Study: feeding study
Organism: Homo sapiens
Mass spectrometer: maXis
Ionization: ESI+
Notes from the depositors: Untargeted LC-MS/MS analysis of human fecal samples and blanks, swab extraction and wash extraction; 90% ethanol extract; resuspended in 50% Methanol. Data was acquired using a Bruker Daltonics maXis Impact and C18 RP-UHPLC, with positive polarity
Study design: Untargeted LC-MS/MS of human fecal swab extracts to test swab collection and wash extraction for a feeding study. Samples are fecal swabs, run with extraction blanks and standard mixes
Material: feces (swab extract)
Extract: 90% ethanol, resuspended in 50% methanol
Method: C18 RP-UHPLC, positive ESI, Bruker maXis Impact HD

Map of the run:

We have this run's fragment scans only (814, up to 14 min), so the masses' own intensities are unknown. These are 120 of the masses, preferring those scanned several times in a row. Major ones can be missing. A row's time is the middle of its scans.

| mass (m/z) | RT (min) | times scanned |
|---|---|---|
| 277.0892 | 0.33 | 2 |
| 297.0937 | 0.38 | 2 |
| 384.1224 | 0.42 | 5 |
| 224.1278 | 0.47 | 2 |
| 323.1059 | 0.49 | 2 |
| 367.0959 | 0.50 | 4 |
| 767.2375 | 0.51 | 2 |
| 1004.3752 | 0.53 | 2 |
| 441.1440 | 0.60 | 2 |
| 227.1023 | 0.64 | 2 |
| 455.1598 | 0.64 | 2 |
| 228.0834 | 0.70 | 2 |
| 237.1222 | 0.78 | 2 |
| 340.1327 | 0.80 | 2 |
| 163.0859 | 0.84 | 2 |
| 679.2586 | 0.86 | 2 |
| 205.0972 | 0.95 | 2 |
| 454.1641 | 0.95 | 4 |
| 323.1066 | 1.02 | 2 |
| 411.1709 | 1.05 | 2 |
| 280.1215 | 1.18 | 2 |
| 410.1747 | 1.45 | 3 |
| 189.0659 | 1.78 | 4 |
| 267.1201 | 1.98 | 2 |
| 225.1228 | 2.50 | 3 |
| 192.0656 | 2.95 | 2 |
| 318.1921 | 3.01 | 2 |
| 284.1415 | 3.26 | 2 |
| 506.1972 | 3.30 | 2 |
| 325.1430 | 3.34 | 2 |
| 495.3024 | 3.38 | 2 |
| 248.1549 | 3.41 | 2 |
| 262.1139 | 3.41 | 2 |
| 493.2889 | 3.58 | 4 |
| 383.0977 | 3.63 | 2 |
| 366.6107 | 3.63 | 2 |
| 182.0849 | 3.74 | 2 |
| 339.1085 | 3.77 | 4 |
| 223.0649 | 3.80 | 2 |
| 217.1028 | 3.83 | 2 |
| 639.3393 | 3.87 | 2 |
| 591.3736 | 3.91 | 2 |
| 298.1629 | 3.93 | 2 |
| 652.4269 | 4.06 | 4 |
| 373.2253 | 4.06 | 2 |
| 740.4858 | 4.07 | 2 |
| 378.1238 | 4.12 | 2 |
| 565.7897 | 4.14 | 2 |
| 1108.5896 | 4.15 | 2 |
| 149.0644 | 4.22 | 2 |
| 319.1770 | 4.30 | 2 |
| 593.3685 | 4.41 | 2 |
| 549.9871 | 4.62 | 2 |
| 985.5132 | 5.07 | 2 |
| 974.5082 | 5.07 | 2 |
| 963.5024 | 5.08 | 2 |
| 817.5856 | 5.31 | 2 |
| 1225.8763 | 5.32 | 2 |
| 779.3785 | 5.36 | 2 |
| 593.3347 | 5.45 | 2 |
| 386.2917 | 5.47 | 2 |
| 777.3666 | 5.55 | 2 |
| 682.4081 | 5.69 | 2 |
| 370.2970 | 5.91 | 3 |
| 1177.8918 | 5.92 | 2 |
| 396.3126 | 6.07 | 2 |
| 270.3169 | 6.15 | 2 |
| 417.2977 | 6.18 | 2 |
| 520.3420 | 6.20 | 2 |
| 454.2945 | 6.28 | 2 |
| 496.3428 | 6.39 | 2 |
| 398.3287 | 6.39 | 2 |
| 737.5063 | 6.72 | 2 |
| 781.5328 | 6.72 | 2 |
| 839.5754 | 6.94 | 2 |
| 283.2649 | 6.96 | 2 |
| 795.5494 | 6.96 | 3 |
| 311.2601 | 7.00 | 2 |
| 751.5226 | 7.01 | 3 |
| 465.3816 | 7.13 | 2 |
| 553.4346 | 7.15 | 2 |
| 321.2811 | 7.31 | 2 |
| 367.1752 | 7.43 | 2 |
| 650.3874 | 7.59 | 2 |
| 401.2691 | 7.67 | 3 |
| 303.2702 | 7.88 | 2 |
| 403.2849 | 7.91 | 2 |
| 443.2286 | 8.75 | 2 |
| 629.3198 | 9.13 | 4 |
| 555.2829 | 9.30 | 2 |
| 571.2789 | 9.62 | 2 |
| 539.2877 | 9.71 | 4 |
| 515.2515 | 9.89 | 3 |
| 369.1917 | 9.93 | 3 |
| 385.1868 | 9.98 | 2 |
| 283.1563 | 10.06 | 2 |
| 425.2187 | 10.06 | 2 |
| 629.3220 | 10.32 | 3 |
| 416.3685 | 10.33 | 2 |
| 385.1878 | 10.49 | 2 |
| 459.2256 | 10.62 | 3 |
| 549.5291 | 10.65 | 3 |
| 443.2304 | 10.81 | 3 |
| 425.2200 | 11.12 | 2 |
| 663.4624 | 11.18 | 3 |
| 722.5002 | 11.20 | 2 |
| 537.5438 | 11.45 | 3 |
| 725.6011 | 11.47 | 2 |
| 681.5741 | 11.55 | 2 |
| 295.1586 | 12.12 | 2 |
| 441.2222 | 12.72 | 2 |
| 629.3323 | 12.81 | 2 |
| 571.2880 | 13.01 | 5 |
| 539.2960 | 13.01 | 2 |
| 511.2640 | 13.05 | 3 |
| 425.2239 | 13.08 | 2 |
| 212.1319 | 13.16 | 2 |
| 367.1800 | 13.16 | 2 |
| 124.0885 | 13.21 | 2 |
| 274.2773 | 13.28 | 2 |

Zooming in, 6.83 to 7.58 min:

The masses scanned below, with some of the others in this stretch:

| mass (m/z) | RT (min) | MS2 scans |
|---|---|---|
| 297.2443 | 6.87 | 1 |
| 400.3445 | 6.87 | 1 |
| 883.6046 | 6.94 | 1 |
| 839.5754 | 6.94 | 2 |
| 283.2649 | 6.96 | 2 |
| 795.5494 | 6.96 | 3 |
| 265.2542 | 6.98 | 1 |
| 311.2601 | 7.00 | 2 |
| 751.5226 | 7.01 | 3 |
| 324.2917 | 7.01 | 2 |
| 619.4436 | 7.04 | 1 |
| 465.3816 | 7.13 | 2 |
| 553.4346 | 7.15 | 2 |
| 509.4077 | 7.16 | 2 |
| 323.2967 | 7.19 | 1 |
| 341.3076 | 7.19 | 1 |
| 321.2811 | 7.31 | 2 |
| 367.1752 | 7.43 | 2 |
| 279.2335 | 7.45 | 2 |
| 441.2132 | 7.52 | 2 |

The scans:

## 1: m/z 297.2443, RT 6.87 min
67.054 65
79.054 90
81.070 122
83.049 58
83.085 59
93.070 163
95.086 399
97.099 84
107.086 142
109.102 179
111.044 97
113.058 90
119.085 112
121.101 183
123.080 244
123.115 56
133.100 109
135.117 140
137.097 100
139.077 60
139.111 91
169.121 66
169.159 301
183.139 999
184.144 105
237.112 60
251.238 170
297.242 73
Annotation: Best ion formula, uncertain: C18H33O3+. Confidence 0.80.
Fragment ions:
67.054 C5H7+
79.054 C6H7+
81.070 C6H9+
83.049 C5H7O+
83.085 C6H11+
93.070 C7H9+
95.086 C7H11+
107.086 C8H11+ (loss of C10H22O3)
109.102 C8H13+ (loss of C10H20O3)
111.044 C6H7O2+ (loss of C12H26O)
119.085 C9H11+
121.101 C9H13+ (loss of C9H20O3)
133.100 C10H13+
135.117 C10H15+ (loss of C8H18O3)
137.097 C9H13O+ (loss of C9H20O2)
139.077 C8H11O2+ (loss of C10H22O)
139.111 C9H15O+ (loss of C9H18O2)
169.121 C10H17O2+ (loss of C8H16O)
169.159 C11H21O+ (loss of C7H12O2)
183.139 C11H19O2+ (loss of C7H14O)
251.238 C17H31O+ (loss of CH2O2)
297.242 precursor

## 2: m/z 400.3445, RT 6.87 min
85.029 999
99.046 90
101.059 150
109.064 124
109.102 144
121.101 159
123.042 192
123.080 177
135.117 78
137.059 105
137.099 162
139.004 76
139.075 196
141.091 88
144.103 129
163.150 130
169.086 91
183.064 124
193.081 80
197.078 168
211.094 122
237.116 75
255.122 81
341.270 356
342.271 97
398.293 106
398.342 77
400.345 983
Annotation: CAR 16:0, C23H45NO4, [M+H]+; acylcarnitine by its class-specific fragments.
Fragment ions:
85.029 C4H5O2+
101.059 C5H9O2+
109.064 C7H9O+
109.102 C8H13+
121.101 C9H13+
135.117 C10H15+
137.059 C8H9O2+
139.075 C8H11O2+
141.091 C8H13O2+
144.103 C7H14NO2+
169.086 C9H13O3+
341.270 C20H37O4+ (loss of C3H9N)
400.345 precursor

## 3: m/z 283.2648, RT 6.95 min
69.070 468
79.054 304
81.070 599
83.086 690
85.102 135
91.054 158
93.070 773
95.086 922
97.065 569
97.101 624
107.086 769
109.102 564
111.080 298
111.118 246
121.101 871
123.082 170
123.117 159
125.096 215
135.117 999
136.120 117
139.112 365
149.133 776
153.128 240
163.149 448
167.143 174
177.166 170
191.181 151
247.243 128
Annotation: Ion formula C18H35O2+; adduct and structure open. Confidence 1.00. Likely class: Fatty Acyls.
Fragment ions:
69.070 C5H9+
79.054 C6H7+
81.070 C6H9+
83.086 C6H11+
85.102 C6H13+ (loss of C12H22O2)
91.054 C7H7+
93.070 C7H9+
95.086 C7H11+ (loss of C11H24O2)
97.065 C6H9O+ (loss of C12H26O)
97.101 C7H13+ (loss of C11H22O2)
107.086 C8H11+
109.102 C8H13+ (loss of C10H22O2)
111.080 C7H11O+ (loss of C11H24O)
111.118 C8H15+ (loss of C10H20O2)
121.101 C9H13+
123.117 C9H15+ (loss of C9H20O2)
125.096 C8H13O+ (loss of C10H22O)
135.117 C10H15+
139.112 C9H15O+ (loss of C9H20O)
149.133 C11H17+
153.128 C10H17O+ (loss of C8H18O)
167.143 C11H19O+ (loss of C7H16O)
247.243 C18H31+ (loss of 2 H2O)

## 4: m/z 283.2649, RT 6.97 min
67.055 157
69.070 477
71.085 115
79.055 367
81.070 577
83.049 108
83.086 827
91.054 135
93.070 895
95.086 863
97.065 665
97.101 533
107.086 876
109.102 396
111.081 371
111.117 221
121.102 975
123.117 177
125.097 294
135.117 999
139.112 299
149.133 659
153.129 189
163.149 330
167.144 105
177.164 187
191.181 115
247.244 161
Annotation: Ion formula C18H35O2+; adduct and structure open. Confidence 1.00. Likely class: Fatty Acyls.
Fragment ions:
67.055 C5H7+
69.070 C5H9+
71.085 C5H11+
79.055 C6H7+
81.070 C6H9+
83.049 C5H7O+
83.086 C6H11+
91.054 C7H7+
93.070 C7H9+
95.086 C7H11+ (loss of C11H24O2)
97.065 C6H9O+ (loss of C12H26O)
97.101 C7H13+ (loss of C11H22O2)
107.086 C8H11+
109.102 C8H13+ (loss of C10H22O2)
111.081 C7H11O+ (loss of C11H24O)
111.117 C8H15+ (loss of C10H20O2)
121.102 C9H13+
123.117 C9H15+ (loss of C9H20O2)
125.097 C8H13O+ (loss of C10H22O)
135.117 C10H15+
139.112 C9H15O+ (loss of C9H20O)
149.133 C11H17+
153.129 C10H17O+ (loss of C8H18O)
167.144 C11H19O+ (loss of C7H16O)
247.244 C18H31+ (loss of 2 H2O)

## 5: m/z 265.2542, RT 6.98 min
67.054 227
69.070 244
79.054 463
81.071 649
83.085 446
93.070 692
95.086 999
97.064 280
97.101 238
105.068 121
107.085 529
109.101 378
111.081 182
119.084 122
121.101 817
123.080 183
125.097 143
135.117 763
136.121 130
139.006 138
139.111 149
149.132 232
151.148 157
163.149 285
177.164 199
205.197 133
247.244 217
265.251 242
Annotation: Ion formula C18H33O+; adduct and structure open. Confidence 1.00.
Fragment ions:
67.054 C5H7+ (loss of C13H26O)
69.070 C5H9+ (loss of C13H24O)
79.054 C6H7+ (loss of C12H26O)
81.071 C6H9+ (loss of C12H24O)
83.085 C6H11+ (loss of C12H22O)
93.070 C7H9+ (loss of C11H24O)
95.086 C7H11+ (loss of C11H22O)
97.064 C6H9O+ (loss of C12H24)
97.101 C7H13+ (loss of C11H20O)
107.085 C8H11+ (loss of C10H22O)
109.101 C8H13+ (loss of C10H20O)
111.081 C7H11O+ (loss of C11H22)
119.084 C9H11+
121.101 C9H13+ (loss of C9H20O)
125.097 C8H13O+ (loss of C10H20)
135.117 C10H15+ (loss of C8H18O)
139.111 C9H15O+ (loss of C9H18)
149.132 C11H17+ (loss of C7H16O)
151.148 C11H19+ (loss of C7H14O)
163.149 C12H19+ (loss of C6H14O)
177.164 C13H21+ (loss of C5H12O)
247.244 C18H31+ (loss of H2O)
265.251 precursor

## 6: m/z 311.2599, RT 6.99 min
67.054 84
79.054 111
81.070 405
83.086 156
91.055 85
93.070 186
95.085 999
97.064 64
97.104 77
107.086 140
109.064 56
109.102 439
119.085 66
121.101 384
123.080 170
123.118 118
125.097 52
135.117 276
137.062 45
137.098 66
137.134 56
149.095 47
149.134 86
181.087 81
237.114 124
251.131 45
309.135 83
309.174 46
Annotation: Ion formula C19H35O3+; adduct and structure open. Confidence 1.00.
Fragment ions:
67.054 C5H7+
79.054 C6H7+
81.070 C6H9+
83.086 C6H11+
91.055 C7H7+
93.070 C7H9+
95.085 C7H11+
97.064 C6H9O+
107.086 C8H11+
109.064 C7H9O+
109.102 C8H13+
119.085 C9H11+
121.101 C9H13+ (loss of C10H22O3)
123.118 C9H15+ (loss of C10H20O3)
125.097 C8H13O+ (loss of C11H22O2)
135.117 C10H15+ (loss of C9H20O3)
137.134 C10H17+ (loss of C9H18O3)
149.095 C10H13O+

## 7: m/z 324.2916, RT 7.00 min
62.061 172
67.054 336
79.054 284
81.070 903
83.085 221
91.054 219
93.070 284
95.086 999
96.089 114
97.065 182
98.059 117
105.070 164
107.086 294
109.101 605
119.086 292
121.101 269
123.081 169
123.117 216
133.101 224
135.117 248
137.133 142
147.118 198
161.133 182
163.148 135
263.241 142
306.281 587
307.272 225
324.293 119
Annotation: Ion C20H38NO2+, likely [M+H]+ of C20H37NO2; structure open. Confidence 0.98.
Fragment ions:
62.061 C2H8NO+
67.054 C5H7+
79.054 C6H7+
81.070 C6H9+
83.085 C6H11+
91.054 C7H7+
93.070 C7H9+
95.086 C7H11+
97.065 C6H9O+
98.059 C5H8NO+
105.070 C8H9+
107.086 C8H11+
109.101 C8H13+
119.086 C9H11+
121.101 C9H13+
123.117 C9H15+
133.101 C10H13+
135.117 C10H15+ (loss of C10H23NO2)
137.133 C10H17+ (loss of C10H21NO2)
147.118 C11H15+
161.133 C12H17+
163.148 C12H19+ (loss of C8H19NO2)
306.281 C20H36NO+ (loss of H2O)
324.293 precursor

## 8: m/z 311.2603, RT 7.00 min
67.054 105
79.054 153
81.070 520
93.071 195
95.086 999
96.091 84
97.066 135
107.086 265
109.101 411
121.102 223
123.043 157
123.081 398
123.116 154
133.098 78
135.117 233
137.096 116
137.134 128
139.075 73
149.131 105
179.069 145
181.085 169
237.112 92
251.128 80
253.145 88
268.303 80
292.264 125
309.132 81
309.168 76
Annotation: Ion formula C19H35O3+; adduct and structure open. Confidence 0.98.
Fragment ions:
67.054 C5H7+
79.054 C6H7+
81.070 C6H9+
93.071 C7H9+
95.086 C7H11+
97.066 C6H9O+
107.086 C8H11+
109.101 C8H13+
121.102 C9H13+ (loss of C10H22O3)
123.043 C7H7O2+
123.116 C9H15+ (loss of C10H20O3)
135.117 C10H15+ (loss of C9H20O3)
137.096 C9H13O+ (loss of C10H22O2)
137.134 C10H17+ (loss of C9H18O3)
139.075 C8H11O2+ (loss of C11H24O)

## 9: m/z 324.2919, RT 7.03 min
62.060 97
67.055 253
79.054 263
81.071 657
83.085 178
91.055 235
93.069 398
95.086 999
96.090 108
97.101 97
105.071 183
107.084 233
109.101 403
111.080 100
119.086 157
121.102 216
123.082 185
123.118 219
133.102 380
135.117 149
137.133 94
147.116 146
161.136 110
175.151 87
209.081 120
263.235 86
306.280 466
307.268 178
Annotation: Ion formula C20H38NO2+; adduct and structure open. Confidence 1.00.
Fragment ions:
62.060 C2H8NO+
67.055 C5H7+
79.054 C6H7+
81.071 C6H9+
83.085 C6H11+
91.055 C7H7+
93.069 C7H9+
95.086 C7H11+
97.101 C7H13+
105.071 C8H9+
109.101 C8H13+
111.080 C7H11O+
119.086 C9H11+
121.102 C9H13+
123.118 C9H15+
133.102 C10H13+
135.117 C10H15+ (loss of C10H23NO2)
137.133 C10H17+ (loss of C10H21NO2)
147.116 C11H15+
306.280 C20H36NO+ (loss of H2O)

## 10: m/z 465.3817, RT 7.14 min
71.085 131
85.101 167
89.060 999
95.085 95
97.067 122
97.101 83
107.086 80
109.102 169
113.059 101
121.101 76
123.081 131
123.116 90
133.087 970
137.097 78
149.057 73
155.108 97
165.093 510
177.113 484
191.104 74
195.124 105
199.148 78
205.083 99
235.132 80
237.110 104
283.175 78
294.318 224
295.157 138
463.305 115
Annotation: Best ion formula, uncertain: C25H53O7+. This scan alone may not settle the call. Confidence 0.73.
Possible structures for C25H52O7 [M+H]+ (probability):
CCCCCCCCCCCCCOCCOCCOCCOCCOCCOCCO: 0.31
CC(C)CCCCCCCCCCOCCOCCOCCOCCOCCOCCO: 0.03
other: 0.66
Fragment ions:
71.085 C5H11+
85.101 C6H13+
95.085 C7H11+
97.101 C7H13+
107.086 C8H11+
109.102 C8H13+
113.059 C6H9O2+
121.101 C9H13+
137.097 C9H13O+
155.108 C9H15O2+
195.124 C8H19O5+
199.148 C15H19+
283.175 C12H27O7+ (loss of C13H26)

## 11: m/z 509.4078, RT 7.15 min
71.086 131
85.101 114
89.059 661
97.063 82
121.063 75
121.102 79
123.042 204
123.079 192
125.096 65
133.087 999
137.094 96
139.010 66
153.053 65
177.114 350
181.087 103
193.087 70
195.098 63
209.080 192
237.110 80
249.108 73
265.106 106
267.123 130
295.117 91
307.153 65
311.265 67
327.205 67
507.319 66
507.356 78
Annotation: Ion C27H57O8+, likely [M+H]+ of C27H56O8; structure open. This scan alone may not settle the call. Confidence 0.89.
Possible structures for C27H56O8 [M+H]+ (probability):
CCCCCCCCCCCCCOCCOCCOCCOCCOCCOCCOCCO: 0.10
CC(C)CCCCCCCCCCOCCOCCOCCOCCOCCOCCOCCO: 0.08
other: 0.82
Fragment ions:
71.086 C5H11+
85.101 C6H13+
121.102 C9H13+
125.096 C8H13O+
181.087 C10H13O3+
193.087 C11H13O3+

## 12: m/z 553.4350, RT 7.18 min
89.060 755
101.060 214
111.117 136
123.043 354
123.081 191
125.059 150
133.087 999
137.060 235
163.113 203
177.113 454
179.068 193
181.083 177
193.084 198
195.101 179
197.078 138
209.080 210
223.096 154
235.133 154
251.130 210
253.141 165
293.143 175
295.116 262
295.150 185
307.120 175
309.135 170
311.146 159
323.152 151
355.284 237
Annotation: Ion C29H61O9+, likely [M+H]+ of C29H60O9; structure open. This scan alone may not settle the call. Confidence 0.79.
Possible structures for C29H60O9 [M+H]+ (probability):
CCCCCCCCCCCCCOCCOCCOCCOCCOCCOCCOCCOCCO: 0.20
other: 0.80
Fragment ions:
89.060 C4H9O2+
101.060 C5H9O2+
111.117 C8H15+
123.043 C7H7O2+
125.059 C7H9O2+
133.087 C6H13O3+
137.060 C8H9O2+
163.113 C11H15O+
177.113 C8H17O4+
195.101 C11H15O3+
209.080 C11H13O4+
223.096 C12H15O4+
235.133 C14H19O3+
251.130 C14H19O4+

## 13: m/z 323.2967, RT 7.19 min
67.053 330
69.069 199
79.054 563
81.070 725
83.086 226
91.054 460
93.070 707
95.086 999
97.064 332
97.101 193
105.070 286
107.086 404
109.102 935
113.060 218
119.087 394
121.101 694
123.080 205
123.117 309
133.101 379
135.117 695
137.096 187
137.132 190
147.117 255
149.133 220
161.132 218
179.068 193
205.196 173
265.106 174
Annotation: Ion formula C21H39O2+; adduct and structure open. Confidence 1.00.
Fragment ions:
67.053 C5H7+
69.069 C5H9+
79.054 C6H7+
81.070 C6H9+
83.086 C6H11+
91.054 C7H7+
93.070 C7H9+
95.086 C7H11+
97.064 C6H9O+
97.101 C7H13+
105.070 C8H9+
107.086 C8H11+
109.102 C8H13+
113.060 C6H9O2+
119.087 C9H11+
121.101 C9H13+
123.117 C9H15+
133.101 C10H13+
135.117 C10H15+ (loss of C11H24O2)
137.096 C9H13O+ (loss of C12H26O)
137.132 C10H17+ (loss of C11H22O2)
147.117 C11H15+
149.133 C11H17+ (loss of C10H22O2)
161.132 C12H17+
205.196 C15H25+ (loss of C6H14O2)

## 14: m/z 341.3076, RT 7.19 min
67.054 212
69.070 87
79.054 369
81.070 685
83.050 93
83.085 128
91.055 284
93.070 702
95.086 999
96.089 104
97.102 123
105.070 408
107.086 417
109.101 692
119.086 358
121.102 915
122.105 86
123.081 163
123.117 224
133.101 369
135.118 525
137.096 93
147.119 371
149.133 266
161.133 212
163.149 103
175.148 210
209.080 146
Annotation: Ion C21H41O3+, likely [M+H]+ of C21H40O3; structure open. Confidence 0.92.
Fragment ions:
67.054 C5H7+
69.070 C5H9+
79.054 C6H7+
81.070 C6H9+
83.050 C5H7O+
83.085 C6H11+
91.055 C7H7+
93.070 C7H9+
95.086 C7H11+
97.102 C7H13+
105.070 C8H9+
107.086 C8H11+
109.101 C8H13+
119.086 C9H11+
121.102 C9H13+
123.117 C9H15+
133.101 C10H13+
135.118 C10H15+
137.096 C9H13O+
149.133 C11H17+
161.133 C12H17+
163.149 C12H19+
175.148 C13H19+

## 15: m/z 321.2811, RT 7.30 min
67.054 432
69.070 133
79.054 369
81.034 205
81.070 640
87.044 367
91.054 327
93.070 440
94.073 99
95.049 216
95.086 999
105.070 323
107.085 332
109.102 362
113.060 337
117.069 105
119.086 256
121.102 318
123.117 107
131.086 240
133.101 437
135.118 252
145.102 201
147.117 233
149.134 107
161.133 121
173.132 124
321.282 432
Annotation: Ion formula C21H37O2+; adduct and structure open. Confidence 1.00.
Fragment ions:
67.054 C5H7+
69.070 C5H9+
79.054 C6H7+
81.034 C5H5O+
81.070 C6H9+
87.044 C4H7O2+
91.054 C7H7+
93.070 C7H9+
95.049 C6H7O+
95.086 C7H11+
105.070 C8H9+
107.085 C8H11+
109.102 C8H13+
113.060 C6H9O2+
117.069 C9H9+
119.086 C9H11+
121.102 C9H13+
123.117 C9H15+ (loss of C12H22O2)
131.086 C10H11+
133.101 C10H13+ (loss of C11H24O2)
135.118 C10H15+ (loss of C11H22O2)
145.102 C11H13+
147.117 C11H15+ (loss of C10H22O2)
161.133 C12H17+ (loss of C9H20O2)
173.132 C13H17+
321.282 precursor

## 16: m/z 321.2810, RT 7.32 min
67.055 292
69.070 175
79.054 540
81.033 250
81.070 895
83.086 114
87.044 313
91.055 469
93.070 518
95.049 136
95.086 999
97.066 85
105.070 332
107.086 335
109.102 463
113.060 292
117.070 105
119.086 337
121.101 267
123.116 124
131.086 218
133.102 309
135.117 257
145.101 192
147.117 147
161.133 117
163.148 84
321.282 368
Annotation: Ion formula C21H37O2+; adduct and structure open. Confidence 1.00.
Fragment ions:
67.055 C5H7+
69.070 C5H9+
79.054 C6H7+
81.033 C5H5O+
81.070 C6H9+
83.086 C6H11+
87.044 C4H7O2+
91.055 C7H7+
93.070 C7H9+
95.049 C6H7O+
95.086 C7H11+
97.066 C6H9O+
105.070 C8H9+
107.086 C8H11+
109.102 C8H13+
113.060 C6H9O2+
117.070 C9H9+
119.086 C9H11+
121.101 C9H13+
123.116 C9H15+ (loss of C12H22O2)
131.086 C10H11+
133.102 C10H13+ (loss of C11H24O2)
135.117 C10H15+ (loss of C11H22O2)
145.101 C11H13+
147.117 C11H15+ (loss of C10H22O2)
161.133 C12H17+ (loss of C9H20O2)
163.148 C12H19+ (loss of C9H18O2)
321.282 precursor

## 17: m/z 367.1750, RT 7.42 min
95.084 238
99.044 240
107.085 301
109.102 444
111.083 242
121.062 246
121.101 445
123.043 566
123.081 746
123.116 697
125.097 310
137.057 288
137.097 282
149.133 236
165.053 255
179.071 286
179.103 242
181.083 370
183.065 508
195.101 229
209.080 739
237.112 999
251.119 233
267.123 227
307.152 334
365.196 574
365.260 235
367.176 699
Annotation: Best ion formula, uncertain: C19H27O7+. This scan alone may not settle the call. Confidence 0.82.
Fragment ions:
99.044 C5H7O2+
107.085 C8H11+
109.102 C8H13+
121.101 C9H13+
123.043 C7H7O2+
123.116 C9H15+
125.097 C8H13O+
137.097 C9H13O+
149.133 C11H17+
179.071 C10H11O3+ (loss of C9H16O4)
183.065 C9H11O4+ (loss of C10H16O3)
195.101 C11H15O3+ (loss of C8H12O4)
209.080 C11H13O4+ (loss of C8H14O3)
237.112 C13H17O4+ (loss of C6H10O3)
267.123 C14H19O5+ (loss of C5H8O2)
307.152 C17H23O5+ (loss of C2H4O2)
367.176 precursor

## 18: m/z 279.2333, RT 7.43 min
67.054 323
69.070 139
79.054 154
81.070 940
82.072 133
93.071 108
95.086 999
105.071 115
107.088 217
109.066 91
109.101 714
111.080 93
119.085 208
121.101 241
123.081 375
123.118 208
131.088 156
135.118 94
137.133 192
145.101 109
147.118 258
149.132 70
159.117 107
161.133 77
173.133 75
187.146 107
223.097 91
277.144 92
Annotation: [M+H]+ of C18H30O2. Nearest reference: FA 18:3; the fit is partial.
Fragment ions:
67.054 C5H7+
69.070 C5H9+
79.054 C6H7+
81.070 C6H9+ (loss of C12H22O2)
93.071 C7H9+ (loss of C11H22O2)
95.086 C7H11+ (loss of C11H20O2)
105.071 C8H9+ (loss of C10H22O2)
109.101 C8H13+ (loss of C10H18O2)
119.085 C9H11+ (loss of C9H20O2)
121.101 C9H13+ (loss of C9H18O2)
123.118 C9H15+ (loss of C9H16O2)
135.118 C10H15+ (loss of C8H16O2)
137.133 C10H17+ (loss of C8H14O2)
145.101 C11H13+
147.118 C11H15+ (loss of C7H16O2)
149.132 C11H17+ (loss of C7H14O2)

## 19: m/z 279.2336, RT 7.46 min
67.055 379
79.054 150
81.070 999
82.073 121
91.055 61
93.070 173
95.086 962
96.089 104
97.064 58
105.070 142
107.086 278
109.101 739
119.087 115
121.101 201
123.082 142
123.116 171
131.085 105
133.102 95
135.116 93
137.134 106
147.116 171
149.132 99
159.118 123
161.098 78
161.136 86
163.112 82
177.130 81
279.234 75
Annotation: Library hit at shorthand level: FA 18:3 | C18H30O2 | [M+H]+.
Fragment ions:
67.055 C5H7+
79.054 C6H7+
81.070 C6H9+ (loss of C12H22O2)
93.070 C7H9+ (loss of C11H22O2)
95.086 C7H11+ (loss of C11H20O2)
97.064 C6H9O+ (loss of C12H22O)
105.070 C8H9+ (loss of C10H22O2)
107.086 C8H11+ (loss of C10H20O2)
109.101 C8H13+ (loss of C10H18O2)
121.101 C9H13+ (loss of C9H18O2)
123.116 C9H15+ (loss of C9H16O2)
131.085 C10H11+
133.102 C10H13+ (loss of C8H18O2)
135.116 C10H15+ (loss of C8H16O2)
137.134 C10H17+ (loss of C8H14O2)
147.116 C11H15+ (loss of C7H16O2)
149.132 C11H17+ (loss of C7H14O2)
163.112 C11H15O+ (loss of C7H16O)
279.234 precursor

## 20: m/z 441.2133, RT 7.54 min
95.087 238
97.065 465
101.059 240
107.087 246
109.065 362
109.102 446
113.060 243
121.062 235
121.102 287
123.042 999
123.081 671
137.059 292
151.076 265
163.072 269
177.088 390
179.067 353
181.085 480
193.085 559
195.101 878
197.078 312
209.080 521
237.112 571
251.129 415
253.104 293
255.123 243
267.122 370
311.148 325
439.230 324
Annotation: Small ions: 121.102 C9H13+, 109.102 C8H13+, 107.087 C8H11+, 95.087 C7H11+.

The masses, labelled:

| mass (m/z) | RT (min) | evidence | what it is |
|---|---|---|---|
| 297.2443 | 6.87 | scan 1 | tentatively C18H33O3+ |
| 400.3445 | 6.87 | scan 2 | CAR 16:0, C23H45NO4 [M+H]+ |
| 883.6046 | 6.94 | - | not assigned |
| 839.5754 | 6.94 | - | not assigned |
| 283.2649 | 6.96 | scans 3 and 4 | C18H35O2+ |
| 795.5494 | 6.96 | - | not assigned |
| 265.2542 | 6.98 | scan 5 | C18H33O+ |
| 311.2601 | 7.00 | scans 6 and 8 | C19H35O3+ |
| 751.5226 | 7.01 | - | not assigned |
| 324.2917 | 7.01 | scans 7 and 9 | probably C20H37NO2 [M+H]+ |
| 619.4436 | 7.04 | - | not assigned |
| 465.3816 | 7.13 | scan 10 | tentatively C25H53O7+ |
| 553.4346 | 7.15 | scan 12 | probably C29H60O9 [M+H]+ |
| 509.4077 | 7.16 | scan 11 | probably C27H56O8 [M+H]+ |
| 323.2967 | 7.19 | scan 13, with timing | probably [M+H-H2O]+ of the molecule that gives 341.3076 (C21H40O3) |
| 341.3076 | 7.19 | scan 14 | probably C21H40O3 [M+H]+ |
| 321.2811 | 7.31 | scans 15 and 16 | C21H37O2+ |
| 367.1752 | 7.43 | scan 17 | tentatively C19H27O7+ |
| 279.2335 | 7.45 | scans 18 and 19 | putatively FA 18:3, C18H30O2 [M+H]+ |
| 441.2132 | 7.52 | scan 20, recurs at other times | not assigned (perhaps background, or a peak's tail) |

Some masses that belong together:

- At 7.19 min, 2 masses probably come from one molecule, C21H40O3: 341.3076 [M+H]+ and 323.2967 [M+H-H2O]+.